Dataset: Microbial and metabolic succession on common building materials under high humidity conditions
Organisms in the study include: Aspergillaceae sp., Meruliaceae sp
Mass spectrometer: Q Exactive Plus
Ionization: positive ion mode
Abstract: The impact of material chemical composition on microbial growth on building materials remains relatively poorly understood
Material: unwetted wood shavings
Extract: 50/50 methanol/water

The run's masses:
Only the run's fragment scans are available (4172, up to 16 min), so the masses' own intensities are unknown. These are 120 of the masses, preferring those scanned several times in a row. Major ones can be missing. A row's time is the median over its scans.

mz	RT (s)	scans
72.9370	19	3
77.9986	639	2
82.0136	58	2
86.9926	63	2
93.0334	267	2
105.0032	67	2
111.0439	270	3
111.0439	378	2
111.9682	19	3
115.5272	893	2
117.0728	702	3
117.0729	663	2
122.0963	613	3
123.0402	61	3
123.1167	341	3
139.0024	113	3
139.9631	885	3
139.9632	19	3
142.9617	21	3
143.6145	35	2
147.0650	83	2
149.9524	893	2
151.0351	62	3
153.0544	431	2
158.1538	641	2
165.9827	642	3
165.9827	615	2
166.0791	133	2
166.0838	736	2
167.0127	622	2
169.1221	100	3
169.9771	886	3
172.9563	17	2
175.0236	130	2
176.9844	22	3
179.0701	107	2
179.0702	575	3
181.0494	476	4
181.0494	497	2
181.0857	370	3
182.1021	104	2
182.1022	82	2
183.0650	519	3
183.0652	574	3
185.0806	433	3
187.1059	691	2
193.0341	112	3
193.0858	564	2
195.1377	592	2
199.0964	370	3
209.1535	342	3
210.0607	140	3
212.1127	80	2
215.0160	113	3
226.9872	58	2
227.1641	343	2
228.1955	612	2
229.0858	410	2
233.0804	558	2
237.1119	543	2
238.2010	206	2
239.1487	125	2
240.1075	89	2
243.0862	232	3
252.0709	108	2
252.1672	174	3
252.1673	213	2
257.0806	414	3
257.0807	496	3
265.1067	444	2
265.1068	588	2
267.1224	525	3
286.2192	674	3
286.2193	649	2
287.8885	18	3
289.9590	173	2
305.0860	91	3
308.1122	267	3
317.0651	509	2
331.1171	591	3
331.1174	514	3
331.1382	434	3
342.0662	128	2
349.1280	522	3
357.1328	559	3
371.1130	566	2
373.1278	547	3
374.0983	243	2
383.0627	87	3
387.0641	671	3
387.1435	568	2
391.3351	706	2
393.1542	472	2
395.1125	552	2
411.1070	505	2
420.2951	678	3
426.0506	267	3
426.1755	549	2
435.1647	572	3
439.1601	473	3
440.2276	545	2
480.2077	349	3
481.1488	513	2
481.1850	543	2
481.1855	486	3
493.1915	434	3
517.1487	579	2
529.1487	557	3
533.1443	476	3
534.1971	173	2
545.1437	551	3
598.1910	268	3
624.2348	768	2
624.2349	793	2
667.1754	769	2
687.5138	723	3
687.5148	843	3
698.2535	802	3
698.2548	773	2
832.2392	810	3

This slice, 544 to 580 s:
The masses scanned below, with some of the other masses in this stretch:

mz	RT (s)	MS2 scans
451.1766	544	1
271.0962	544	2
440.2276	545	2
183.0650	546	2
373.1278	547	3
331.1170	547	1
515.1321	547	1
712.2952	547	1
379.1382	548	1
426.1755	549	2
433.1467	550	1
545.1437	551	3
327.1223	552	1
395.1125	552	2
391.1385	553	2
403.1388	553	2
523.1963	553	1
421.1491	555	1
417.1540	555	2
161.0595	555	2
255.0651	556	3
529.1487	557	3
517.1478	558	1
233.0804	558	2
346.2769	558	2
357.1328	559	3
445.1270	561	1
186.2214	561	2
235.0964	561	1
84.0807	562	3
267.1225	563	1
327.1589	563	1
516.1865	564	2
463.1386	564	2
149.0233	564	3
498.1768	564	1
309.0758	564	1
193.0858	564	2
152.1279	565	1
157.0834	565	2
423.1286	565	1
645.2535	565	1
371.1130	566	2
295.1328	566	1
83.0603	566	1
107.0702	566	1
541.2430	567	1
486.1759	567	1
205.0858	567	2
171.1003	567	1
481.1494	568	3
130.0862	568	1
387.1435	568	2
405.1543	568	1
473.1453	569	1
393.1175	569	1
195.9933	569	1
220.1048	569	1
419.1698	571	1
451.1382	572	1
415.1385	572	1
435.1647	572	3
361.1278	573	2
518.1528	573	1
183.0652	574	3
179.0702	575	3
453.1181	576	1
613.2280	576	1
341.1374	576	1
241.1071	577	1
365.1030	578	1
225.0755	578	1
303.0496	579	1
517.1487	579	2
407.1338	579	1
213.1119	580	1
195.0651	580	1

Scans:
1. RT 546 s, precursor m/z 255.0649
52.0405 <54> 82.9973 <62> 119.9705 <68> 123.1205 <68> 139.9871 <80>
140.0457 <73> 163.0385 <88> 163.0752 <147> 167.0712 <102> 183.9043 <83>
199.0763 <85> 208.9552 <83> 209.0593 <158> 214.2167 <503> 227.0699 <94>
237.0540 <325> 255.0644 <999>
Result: Tentative composition C15H11O4+.

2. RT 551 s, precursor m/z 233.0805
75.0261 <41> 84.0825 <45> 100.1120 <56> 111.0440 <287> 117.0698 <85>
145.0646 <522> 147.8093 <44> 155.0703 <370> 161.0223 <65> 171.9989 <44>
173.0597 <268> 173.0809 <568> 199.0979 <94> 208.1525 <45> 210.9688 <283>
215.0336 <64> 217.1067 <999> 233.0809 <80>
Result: Composition C13H13O4+; not identified further.

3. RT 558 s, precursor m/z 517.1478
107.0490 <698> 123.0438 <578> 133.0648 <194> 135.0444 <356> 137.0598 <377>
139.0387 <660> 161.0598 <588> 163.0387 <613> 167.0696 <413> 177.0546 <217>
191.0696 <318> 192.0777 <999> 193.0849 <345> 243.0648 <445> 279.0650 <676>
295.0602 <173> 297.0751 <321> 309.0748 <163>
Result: Ranked ion formulas (unconfirmed): C29H25O9+ 0.40. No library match.

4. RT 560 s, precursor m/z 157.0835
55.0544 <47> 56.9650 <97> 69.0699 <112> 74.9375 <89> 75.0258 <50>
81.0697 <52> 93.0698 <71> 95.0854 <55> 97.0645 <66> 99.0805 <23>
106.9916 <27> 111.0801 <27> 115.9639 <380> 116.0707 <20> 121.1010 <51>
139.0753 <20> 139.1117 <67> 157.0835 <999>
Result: Composition C6H14NaO3+; not identified further. This ion alone may not settle the call.

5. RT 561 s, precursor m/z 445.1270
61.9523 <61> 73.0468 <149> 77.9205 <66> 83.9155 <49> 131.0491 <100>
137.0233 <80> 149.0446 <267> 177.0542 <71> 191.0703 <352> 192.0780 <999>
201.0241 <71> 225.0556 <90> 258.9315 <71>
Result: Tentative composition C26H21O7+. This ion alone may not settle the call. Confidence 0.85.
Peak assignments:
- 131.0491 C9H7O+
- 137.0233 C7H5O3+
- 149.0446 C5H9O5+
- 177.0542 C10H9O3+
- 191.0703 C11H11O3+
- 192.0780 C11H12O3+•
- 225.0556 C14H9O3+

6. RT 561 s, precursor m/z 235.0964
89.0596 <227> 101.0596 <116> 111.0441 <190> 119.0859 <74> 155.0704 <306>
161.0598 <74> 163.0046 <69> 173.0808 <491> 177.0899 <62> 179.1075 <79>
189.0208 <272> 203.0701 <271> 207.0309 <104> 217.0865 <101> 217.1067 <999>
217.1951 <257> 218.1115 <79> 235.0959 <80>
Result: Ion C13H15O4+, likely [M+H]+ of C13H14O4; structure open.

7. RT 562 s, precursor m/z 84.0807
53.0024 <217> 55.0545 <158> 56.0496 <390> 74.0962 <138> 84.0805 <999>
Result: Tentative composition C5H10N+. Confidence 0.88.
Ranked candidates for C5H9N [M+H]+:
- 2-methyl-1-azabicyclo[1.1.1]pentane, CC1C2CN1C2 (0.06)
- 1,2,3,6-Tetrahydropyridine, C1=CCNCC1 (0.06)
- 2-Methylbutyronitrile, CCC(C)C#N (0.05)
- not listed (0.83)
Peak assignments:
- 55.0545 C4H7+
- 56.0496 C3H6N+
- 84.0805 precursor

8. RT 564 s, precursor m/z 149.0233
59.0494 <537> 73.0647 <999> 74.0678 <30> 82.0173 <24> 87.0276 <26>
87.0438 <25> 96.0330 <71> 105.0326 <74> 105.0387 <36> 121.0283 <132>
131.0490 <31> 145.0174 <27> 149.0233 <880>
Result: Tentative composition C8H5O3+. Possibly formed in the source. Much of the strong signal is not assigned to this ion.

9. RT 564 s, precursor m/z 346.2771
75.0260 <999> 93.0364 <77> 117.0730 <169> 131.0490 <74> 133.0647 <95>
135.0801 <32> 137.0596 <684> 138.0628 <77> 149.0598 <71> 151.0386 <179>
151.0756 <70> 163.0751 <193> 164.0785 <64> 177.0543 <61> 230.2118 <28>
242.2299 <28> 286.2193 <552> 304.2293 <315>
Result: Losses from the precursor: C3H6 to 304.2293. Ranked ion formulas (unconfirmed): C19H40NO2S+ 0.15. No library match.

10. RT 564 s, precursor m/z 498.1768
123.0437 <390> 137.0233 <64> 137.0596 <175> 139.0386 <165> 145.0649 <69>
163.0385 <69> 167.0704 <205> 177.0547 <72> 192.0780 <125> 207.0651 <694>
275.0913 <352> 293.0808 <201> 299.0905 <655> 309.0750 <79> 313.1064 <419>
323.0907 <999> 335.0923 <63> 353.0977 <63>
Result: Tentative composition C26H28NO9+. Confidence 0.59.
Peak assignments:
- 123.0437 C7H7O2+
- 137.0233 C7H5O3+
- 137.0596 C8H9O2+
- 139.0386 C7H7O3+
- 145.0649 C10H9O+
- 163.0385 C9H7O3+
- 167.0704 C9H11O3+
- 177.0547 C10H9O3+
- 192.0780 C11H12O3+•
- 207.0651 C11H11O4+
- 275.0913 C15H15O5+
- 293.0808 C18H13O4+
- 299.0905 C17H15O5+
- 309.0750 C18H13O5+
- 313.1064 C18H17O5+
- 323.0907 C19H15O5+
- 335.0923 C20H15O5+

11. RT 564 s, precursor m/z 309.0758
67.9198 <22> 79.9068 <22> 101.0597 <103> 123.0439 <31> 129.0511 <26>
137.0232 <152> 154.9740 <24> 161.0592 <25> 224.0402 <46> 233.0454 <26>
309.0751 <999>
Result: Tentative composition C18H13O5+.

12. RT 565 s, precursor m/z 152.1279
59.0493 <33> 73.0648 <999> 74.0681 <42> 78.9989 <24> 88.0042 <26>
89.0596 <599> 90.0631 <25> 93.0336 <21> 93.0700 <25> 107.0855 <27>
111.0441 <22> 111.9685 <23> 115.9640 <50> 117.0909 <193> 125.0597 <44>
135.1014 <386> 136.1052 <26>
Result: Tentatively 2-(2-Ethoxyethoxy)ethanol, CCOCCOCCO (C6H14O3, [M+NH4]+). Confidence 0.53. Class: Organooxygen compounds.
Ranked candidates for C6H14O3 [M+NH4]+:
- 2-(2-Ethoxyethoxy)ethanol, CCOCCOCCO (0.53)
- not listed (0.47)
Peak assignments:
- 73.0648 C4H9O+
- 89.0596 C4H9O2+
- 117.0909 C6H13O2+
- 135.1014 C6H15O3+

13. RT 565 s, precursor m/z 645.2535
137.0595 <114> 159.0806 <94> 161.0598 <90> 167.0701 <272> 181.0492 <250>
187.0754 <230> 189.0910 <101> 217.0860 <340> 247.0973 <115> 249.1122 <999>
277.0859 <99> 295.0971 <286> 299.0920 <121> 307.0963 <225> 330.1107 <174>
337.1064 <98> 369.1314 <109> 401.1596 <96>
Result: Ion C33H41O13+, likely [M+H]+ of C33H40O13; structure open. Confidence 0.84. Class: Furanoid lignans.
Peak assignments:
- 137.0595 C8H9O2+
- 159.0806 C11H11O+
- 161.0598 C10H9O2+
- 167.0701 C9H11O3+
- 181.0492 C9H9O4+
- 187.0754 C12H11O2+
- 189.0910 C12H13O2+
- 217.0860 C13H13O3+
- 247.0973 C14H15O4+
- 249.1122 C14H17O4+
- 277.0859 C18H13O3+
- 295.0971 C18H15O4+
- 299.0920 C17H15O5+
- 307.0963 C19H15O4+
- 330.1107 C18H18O6+•
- 337.1064 C20H17O5+
- 369.1314 C21H21O6+
- 401.1596 C22H25O7+

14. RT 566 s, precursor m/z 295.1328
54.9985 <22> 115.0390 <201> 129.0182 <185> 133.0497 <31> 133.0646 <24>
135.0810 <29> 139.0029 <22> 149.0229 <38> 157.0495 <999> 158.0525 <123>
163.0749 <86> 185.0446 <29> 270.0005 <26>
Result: Composition C19H19O3+; not identified further. This scan alone may not settle the call. Much of the strong signal is not assigned to this ion.

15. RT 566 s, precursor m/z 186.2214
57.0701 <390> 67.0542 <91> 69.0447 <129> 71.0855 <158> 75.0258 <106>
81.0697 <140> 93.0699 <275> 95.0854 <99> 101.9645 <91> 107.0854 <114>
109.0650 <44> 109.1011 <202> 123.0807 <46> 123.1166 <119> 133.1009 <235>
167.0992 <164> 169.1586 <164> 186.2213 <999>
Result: Composition C12H28N+; not identified further.

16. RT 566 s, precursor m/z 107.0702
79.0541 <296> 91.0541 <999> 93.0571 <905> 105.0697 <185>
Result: Composition C4H11O3+; not identified further. This scan alone may not settle the call. Much of the strong signal is not assigned to this ion.

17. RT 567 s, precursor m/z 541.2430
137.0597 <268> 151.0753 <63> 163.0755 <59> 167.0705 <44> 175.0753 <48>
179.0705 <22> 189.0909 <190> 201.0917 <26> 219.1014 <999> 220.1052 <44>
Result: Tentative composition C30H37O9+. Confidence 0.81.
Peak assignments:
- 137.0597 C8H9O2+
- 151.0753 C9H11O2+
- 163.0755 C10H11O2+
- 167.0705 C9H11O3+
- 175.0753 C11H11O2+
- 189.0909 C12H13O2+
- 219.1014 C13H15O3+

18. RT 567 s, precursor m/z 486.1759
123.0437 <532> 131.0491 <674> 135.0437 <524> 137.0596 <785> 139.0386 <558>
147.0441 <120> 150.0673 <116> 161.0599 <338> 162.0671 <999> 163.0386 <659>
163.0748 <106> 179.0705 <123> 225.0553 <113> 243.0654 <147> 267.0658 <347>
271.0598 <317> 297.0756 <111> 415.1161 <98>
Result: Tentative composition C25H28NO9+. Confidence 0.81.
Peak assignments:
- 123.0437 C7H7O2+
- 131.0491 C9H7O+
- 135.0437 C8H7O2+
- 137.0596 C8H9O2+
- 139.0386 C7H7O3+
- 147.0441 C9H7O2+
- 150.0673 C9H10O2+•
- 161.0599 C10H9O2+
- 162.0671 C10H10O2+•
- 163.0386 C9H7O3+
- 163.0748 C10H11O2+
- 179.0705 C10H11O3+
- 225.0553 C14H9O3+
- 243.0654 C14H11O4+
- 267.0658 C16H11O4+
- 271.0598 C15H11O5+
- 297.0756 C17H13O5+
- 415.1161 C25H19O6+

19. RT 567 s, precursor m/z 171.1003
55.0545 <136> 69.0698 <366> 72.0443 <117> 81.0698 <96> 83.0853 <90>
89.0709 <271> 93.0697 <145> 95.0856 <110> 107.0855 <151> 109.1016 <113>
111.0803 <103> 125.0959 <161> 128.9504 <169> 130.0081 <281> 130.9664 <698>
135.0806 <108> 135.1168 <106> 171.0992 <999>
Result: Losses from the precursor: CH2O2 to 125.0959, C2H4O2 to 111.0803. Low-mass fragments fit 109.1016 C8H13+, 107.0855 C8H11+, 95.0856 C7H11+, 93.0697 C7H9+, 83.0853 C6H11+, 81.0698 C6H9+, 69.0698 C5H9+, 55.0545 C4H7+. No formula scored well. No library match.

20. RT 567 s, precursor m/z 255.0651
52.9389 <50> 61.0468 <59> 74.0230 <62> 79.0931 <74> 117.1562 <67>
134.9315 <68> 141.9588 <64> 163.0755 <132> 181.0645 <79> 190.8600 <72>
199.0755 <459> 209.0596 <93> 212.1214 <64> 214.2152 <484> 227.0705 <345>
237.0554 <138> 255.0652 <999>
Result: Composition C15H11O4+; not identified further.

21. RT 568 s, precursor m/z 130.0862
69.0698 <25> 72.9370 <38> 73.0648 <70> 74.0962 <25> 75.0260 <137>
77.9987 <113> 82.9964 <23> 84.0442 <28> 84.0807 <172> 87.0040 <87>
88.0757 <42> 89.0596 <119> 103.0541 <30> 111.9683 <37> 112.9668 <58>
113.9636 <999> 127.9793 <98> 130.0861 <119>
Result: Ion C6H12NO2+, likely [M+H]+ of C6H11NO2; structure open. Much of the strong signal is not assigned to this ion.

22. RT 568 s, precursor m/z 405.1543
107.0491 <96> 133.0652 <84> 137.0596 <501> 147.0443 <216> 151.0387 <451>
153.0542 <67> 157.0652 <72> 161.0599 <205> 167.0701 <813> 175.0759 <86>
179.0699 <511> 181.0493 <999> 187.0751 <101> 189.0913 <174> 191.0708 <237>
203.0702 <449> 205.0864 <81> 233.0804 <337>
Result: Ion C21H25O8+, likely [M+H]+ of C21H24O8; structure open. Confidence 0.75.
Ranked candidates for C21H24O8 [M+H]+:
- COc1cc(C=CCO)ccc1OC(CO)C(=O)c1cc(OC)c(O)c(OC)c1 (in silico) (0.10)
- Nitidanin, COc1cc(C2Oc3cc(C=CCO)cc(OC)c3OC2CO)cc(OC)c1O (0.07)
- COc1cc(O)cc(C2OCC3(O)C(c4cc(OC)c(O)c(OC)c4)OCC23)c1 (0.05)
- not listed (0.78)
Peak assignments:
- 107.0491 C7H7O+
- 133.0652 C9H9O+
- 137.0596 C8H9O2+
- 147.0443 C9H7O2+
- 151.0387 C8H7O3+
- 153.0542 C8H9O3+
- 157.0652 C11H9O+
- 161.0599 C10H9O2+
- 167.0701 C9H11O3+
- 175.0759 C11H11O2+
- 179.0699 C10H11O3+
- 181.0493 C9H9O4+
- 187.0751 C12H11O2+
- 189.0913 C12H13O2+
- 191.0708 C11H11O3+
- 203.0702 C12H11O3+
- 205.0864 C12H13O3+
- 233.0804 C13H13O4+

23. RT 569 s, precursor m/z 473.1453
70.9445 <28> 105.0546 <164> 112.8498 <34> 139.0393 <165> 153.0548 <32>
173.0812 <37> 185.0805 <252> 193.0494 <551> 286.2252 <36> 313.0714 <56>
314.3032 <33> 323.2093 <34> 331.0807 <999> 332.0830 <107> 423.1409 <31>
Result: Low-mass fragments fit 139.0393 C7H7O3+, 105.0546 C4H9O3+. Ranked ion formulas (unconfirmed): C16H31N2O10P2+ 0.17. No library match.

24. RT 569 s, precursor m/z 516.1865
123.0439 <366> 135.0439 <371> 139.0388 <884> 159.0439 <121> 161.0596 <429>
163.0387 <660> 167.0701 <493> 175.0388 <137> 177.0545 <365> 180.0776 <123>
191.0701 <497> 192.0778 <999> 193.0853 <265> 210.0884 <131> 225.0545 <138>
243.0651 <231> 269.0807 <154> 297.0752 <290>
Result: Tentative composition C26H30NO10+. This scan alone may not settle the call. Confidence 0.71.
Peak assignments:
- 123.0439 C7H7O2+
- 135.0439 C8H7O2+
- 139.0388 C7H7O3+
- 159.0439 C10H7O2+
- 161.0596 C10H9O2+
- 163.0387 C9H7O3+
- 167.0701 C9H11O3+
- 175.0388 C10H7O3+
- 177.0545 C10H9O3+
- 180.0776 C10H12O3+•
- 191.0701 C11H11O3+
- 192.0778 C11H12O3+•
- 193.0853 C11H13O3+
- 210.0884 C11H14O4+•
- 225.0545 C14H9O3+
- 243.0651 C14H11O4+
- 269.0807 C16H13O4+
- 297.0752 C17H13O5+

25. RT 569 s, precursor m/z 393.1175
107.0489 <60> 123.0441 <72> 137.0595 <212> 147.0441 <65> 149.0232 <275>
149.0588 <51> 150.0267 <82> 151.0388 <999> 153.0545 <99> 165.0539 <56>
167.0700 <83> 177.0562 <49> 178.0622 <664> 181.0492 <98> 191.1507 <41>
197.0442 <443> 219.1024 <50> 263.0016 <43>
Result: Ion C19H21O9+, likely [M+H]+ of C19H20O9; structure open. Confidence 0.89.
Peak assignments:
- 107.0489 C7H7O+
- 123.0441 C7H7O2+
- 137.0595 C8H9O2+
- 147.0441 C9H7O2+
- 149.0232 C8H5O3+
- 149.0588 C9H9O2+
- 151.0388 C8H7O3+
- 153.0545 C8H9O3+
- 165.0539 C9H9O3+
- 167.0700 C9H11O3+
- 178.0622 C10H10O3+•
- 181.0492 C9H9O4+
- 197.0442 C9H9O5+
- 219.1024 C13H15O3+

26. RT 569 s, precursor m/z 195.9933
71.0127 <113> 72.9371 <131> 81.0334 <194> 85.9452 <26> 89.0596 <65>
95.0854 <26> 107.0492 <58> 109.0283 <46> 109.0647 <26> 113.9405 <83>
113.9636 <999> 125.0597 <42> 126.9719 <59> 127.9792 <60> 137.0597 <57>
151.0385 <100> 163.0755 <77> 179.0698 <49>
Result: Ranked ion formulas (unconfirmed): C6H8Cl2NO2+ 0.10. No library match.

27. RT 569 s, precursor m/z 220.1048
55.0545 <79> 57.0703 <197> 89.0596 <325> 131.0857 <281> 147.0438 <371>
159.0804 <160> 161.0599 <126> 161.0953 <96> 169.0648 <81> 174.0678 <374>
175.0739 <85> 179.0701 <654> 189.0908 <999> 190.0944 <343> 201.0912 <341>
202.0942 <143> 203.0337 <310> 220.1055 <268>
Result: Ion C13H15O3+, likely [M+H-H2O]+ of C13H16O4; structure open. What was isolated is the M+1 isotope of that ion. Confidence 0.70.

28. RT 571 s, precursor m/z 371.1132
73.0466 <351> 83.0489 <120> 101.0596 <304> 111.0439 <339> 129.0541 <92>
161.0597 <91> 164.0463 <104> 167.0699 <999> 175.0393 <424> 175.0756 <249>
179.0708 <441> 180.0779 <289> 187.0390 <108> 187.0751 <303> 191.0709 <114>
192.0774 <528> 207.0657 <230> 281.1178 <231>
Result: Tentative composition C20H19O7+. Confidence 0.54.
Peak assignments:
- 83.0489 C5H7O+
- 101.0596 C5H9O2+
- 111.0439 C6H7O2+
- 129.0541 C6H9O3+
- 161.0597 C10H9O2+
- 164.0463 C9H8O3+•
- 167.0699 C9H11O3+
- 175.0393 C10H7O3+
- 175.0756 C11H11O2+
- 179.0708 C10H11O3+
- 180.0779 C10H12O3+•
- 187.0390 C11H7O3+
- 187.0751 C12H11O2+
- 191.0709 C11H11O3+
- 192.0774 C11H12O3+•
- 207.0657 C11H11O4+
- 281.1178 C18H17O3+

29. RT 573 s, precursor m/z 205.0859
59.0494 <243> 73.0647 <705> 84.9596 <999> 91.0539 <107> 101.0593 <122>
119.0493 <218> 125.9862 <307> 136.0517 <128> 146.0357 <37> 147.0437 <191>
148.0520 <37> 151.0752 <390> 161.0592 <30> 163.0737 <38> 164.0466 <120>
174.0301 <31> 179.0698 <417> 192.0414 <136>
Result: Tentative composition C12H13O3+. Confidence 0.57.
Peak assignments:
- 59.0494 C3H7O+
- 73.0647 C4H9O+
- 91.0539 C7H7+
- 101.0593 C5H9O2+
- 119.0493 C8H7O+
- 136.0517 C8H8O2+•
- 147.0437 C9H7O2+
- 151.0752 C9H11O2+
- 164.0466 C9H8O3+•
- 179.0698 C10H11O3+

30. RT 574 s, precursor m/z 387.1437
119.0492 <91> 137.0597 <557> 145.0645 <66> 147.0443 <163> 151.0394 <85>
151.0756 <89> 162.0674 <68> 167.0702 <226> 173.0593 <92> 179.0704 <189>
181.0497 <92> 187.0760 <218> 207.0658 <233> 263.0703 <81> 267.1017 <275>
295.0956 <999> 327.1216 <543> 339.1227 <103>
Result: Elutes with scan 22, and together they fit one molecule, C21H24O8, as [M+H]+ there and [M+H-H2O]+ here. That would make the ion C21H23O7+.
Peak assignments:
- 119.0492 C8H7O+
- 137.0597 C8H9O2+
- 145.0645 C10H9O+
- 147.0443 C9H7O2+
- 151.0394 C8H7O3+
- 151.0756 C9H11O2+
- 167.0702 C9H11O3+
- 173.0593 C11H9O2+
- 179.0704 C10H11O3+
- 181.0497 C9H9O4+
- 187.0760 C12H11O2+
- 207.0658 C11H11O4+
- 267.1017 C17H15O3+
- 295.0956 C18H15O4+
- 327.1216 C19H19O5+
- 339.1227 C20H19O5+

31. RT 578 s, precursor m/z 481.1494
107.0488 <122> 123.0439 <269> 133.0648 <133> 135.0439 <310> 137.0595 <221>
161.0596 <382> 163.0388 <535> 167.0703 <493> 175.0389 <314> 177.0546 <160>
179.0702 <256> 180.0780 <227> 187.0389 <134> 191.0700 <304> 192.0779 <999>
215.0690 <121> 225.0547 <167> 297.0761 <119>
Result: Ion C26H25O9+, likely [M+H]+ of C26H24O9; structure open. Confidence 0.98.
Peak assignments:
- 107.0488 C7H7O+
- 123.0439 C7H7O2+
- 133.0648 C9H9O+
- 135.0439 C8H7O2+
- 137.0595 C8H9O2+
- 161.0596 C10H9O2+
- 163.0388 C9H7O3+
- 167.0703 C9H11O3+
- 175.0389 C10H7O3+
- 177.0546 C10H9O3+
- 179.0702 C10H11O3+
- 180.0780 C10H12O3+•
- 187.0389 C11H7O3+
- 191.0700 C11H11O3+
- 192.0779 C11H12O3+•
- 215.0690 C13H11O3+
- 225.0547 C14H9O3+
- 297.0761 C17H13O5+

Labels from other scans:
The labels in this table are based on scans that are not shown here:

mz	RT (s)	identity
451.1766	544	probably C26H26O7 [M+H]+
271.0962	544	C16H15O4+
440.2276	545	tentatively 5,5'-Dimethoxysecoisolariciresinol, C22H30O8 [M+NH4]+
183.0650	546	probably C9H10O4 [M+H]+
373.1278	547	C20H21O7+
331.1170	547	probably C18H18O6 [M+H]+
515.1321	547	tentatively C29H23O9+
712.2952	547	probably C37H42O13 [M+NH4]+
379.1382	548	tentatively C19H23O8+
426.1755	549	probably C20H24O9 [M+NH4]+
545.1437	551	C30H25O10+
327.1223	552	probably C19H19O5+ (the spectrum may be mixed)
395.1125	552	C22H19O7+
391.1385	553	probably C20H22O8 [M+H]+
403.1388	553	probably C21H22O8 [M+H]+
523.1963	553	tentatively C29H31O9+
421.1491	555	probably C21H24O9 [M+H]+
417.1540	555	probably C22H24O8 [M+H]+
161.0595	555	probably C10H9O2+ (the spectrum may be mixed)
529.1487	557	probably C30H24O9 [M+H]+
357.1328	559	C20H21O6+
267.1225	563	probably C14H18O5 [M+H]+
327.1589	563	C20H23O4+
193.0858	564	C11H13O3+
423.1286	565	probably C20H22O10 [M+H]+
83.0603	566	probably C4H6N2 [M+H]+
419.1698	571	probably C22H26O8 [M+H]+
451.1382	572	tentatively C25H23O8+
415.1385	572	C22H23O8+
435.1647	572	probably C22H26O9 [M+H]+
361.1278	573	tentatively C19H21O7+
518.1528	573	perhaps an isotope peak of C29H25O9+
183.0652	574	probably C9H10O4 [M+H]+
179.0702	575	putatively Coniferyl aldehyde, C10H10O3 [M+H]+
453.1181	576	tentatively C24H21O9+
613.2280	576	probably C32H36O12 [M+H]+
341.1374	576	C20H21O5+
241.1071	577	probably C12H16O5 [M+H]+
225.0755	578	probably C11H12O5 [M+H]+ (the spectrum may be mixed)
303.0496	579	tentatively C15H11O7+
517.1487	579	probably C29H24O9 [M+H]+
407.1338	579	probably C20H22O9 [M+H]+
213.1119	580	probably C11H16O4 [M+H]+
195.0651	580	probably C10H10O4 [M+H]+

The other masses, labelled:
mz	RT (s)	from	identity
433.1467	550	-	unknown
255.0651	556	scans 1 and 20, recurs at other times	tentatively C15H11O4+ (perhaps background, or a peak's tail)
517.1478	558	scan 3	unknown
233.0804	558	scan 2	probably C13H13O4+
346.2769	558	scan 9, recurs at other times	unknown (perhaps background, or a peak's tail)
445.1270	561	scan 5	tentatively C26H21O7+
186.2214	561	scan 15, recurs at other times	probably C12H28N+ (perhaps background, or a peak's tail)
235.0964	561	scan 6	probably C13H14O4 [M+H]+
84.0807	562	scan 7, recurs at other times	tentatively C5H10N+ (perhaps background, or a peak's tail)
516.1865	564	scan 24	tentatively C26H30NO10+
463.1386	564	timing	probably [M+H-H2O]+ of the molecule that gives 481.1494 (C26H24O9)
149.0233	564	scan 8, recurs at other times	tentatively C8H5O3+ (the spectrum may be mixed) (perhaps background, or a peak's tail)
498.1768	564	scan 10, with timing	probably [M+NH4]+ of the molecule that gives 481.1494 (C26H24O9)
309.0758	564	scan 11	tentatively C18H13O5+
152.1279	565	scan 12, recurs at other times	tentatively 2-(2-Ethoxyethoxy)ethanol, C6H14O3 [M+NH4]+, usually a lab contaminant (perhaps background, or a peak's tail)
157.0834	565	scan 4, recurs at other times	probably C6H14NaO3+ (perhaps background, or a peak's tail)
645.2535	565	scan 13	probably C33H40O13 [M+H]+
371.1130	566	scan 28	tentatively C20H19O7+
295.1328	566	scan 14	probably C19H19O3+ (the spectrum may be mixed)
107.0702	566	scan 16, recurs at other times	probably C4H11O3+ (the spectrum may be mixed) (perhaps background, or a peak's tail)
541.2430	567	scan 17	tentatively C30H37O9+
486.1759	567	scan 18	tentatively C25H28NO9+
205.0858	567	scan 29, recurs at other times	tentatively C12H13O3+ (perhaps background, or a peak's tail)
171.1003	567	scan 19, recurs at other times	unknown (perhaps background, or a peak's tail)
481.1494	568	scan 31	probably C26H24O9 [M+H]+
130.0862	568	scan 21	probably C6H11NO2 [M+H]+ (the spectrum may be mixed)
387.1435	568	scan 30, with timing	probably [M+H-H2O]+ of the molecule that gives 405.1543 (C21H24O8)
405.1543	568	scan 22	probably C21H24O8 [M+H]+
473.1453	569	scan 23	unknown
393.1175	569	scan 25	probably C19H20O9 [M+H]+
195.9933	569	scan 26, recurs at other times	unknown (perhaps background, or a peak's tail)
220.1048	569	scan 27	perhaps an isotope peak of C13H15O3+
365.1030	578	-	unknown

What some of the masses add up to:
- At 568 s, 3 masses probably come from one molecule, C26H24O9: 481.1494 [M+H]+, 498.1768 [M+NH4]+ and 463.1386 [M+H-H2O]+.
- At 568 s, 2 masses probably come from one molecule, C21H24O8: 405.1543 [M+H]+ and 387.1435 [M+H-H2O]+.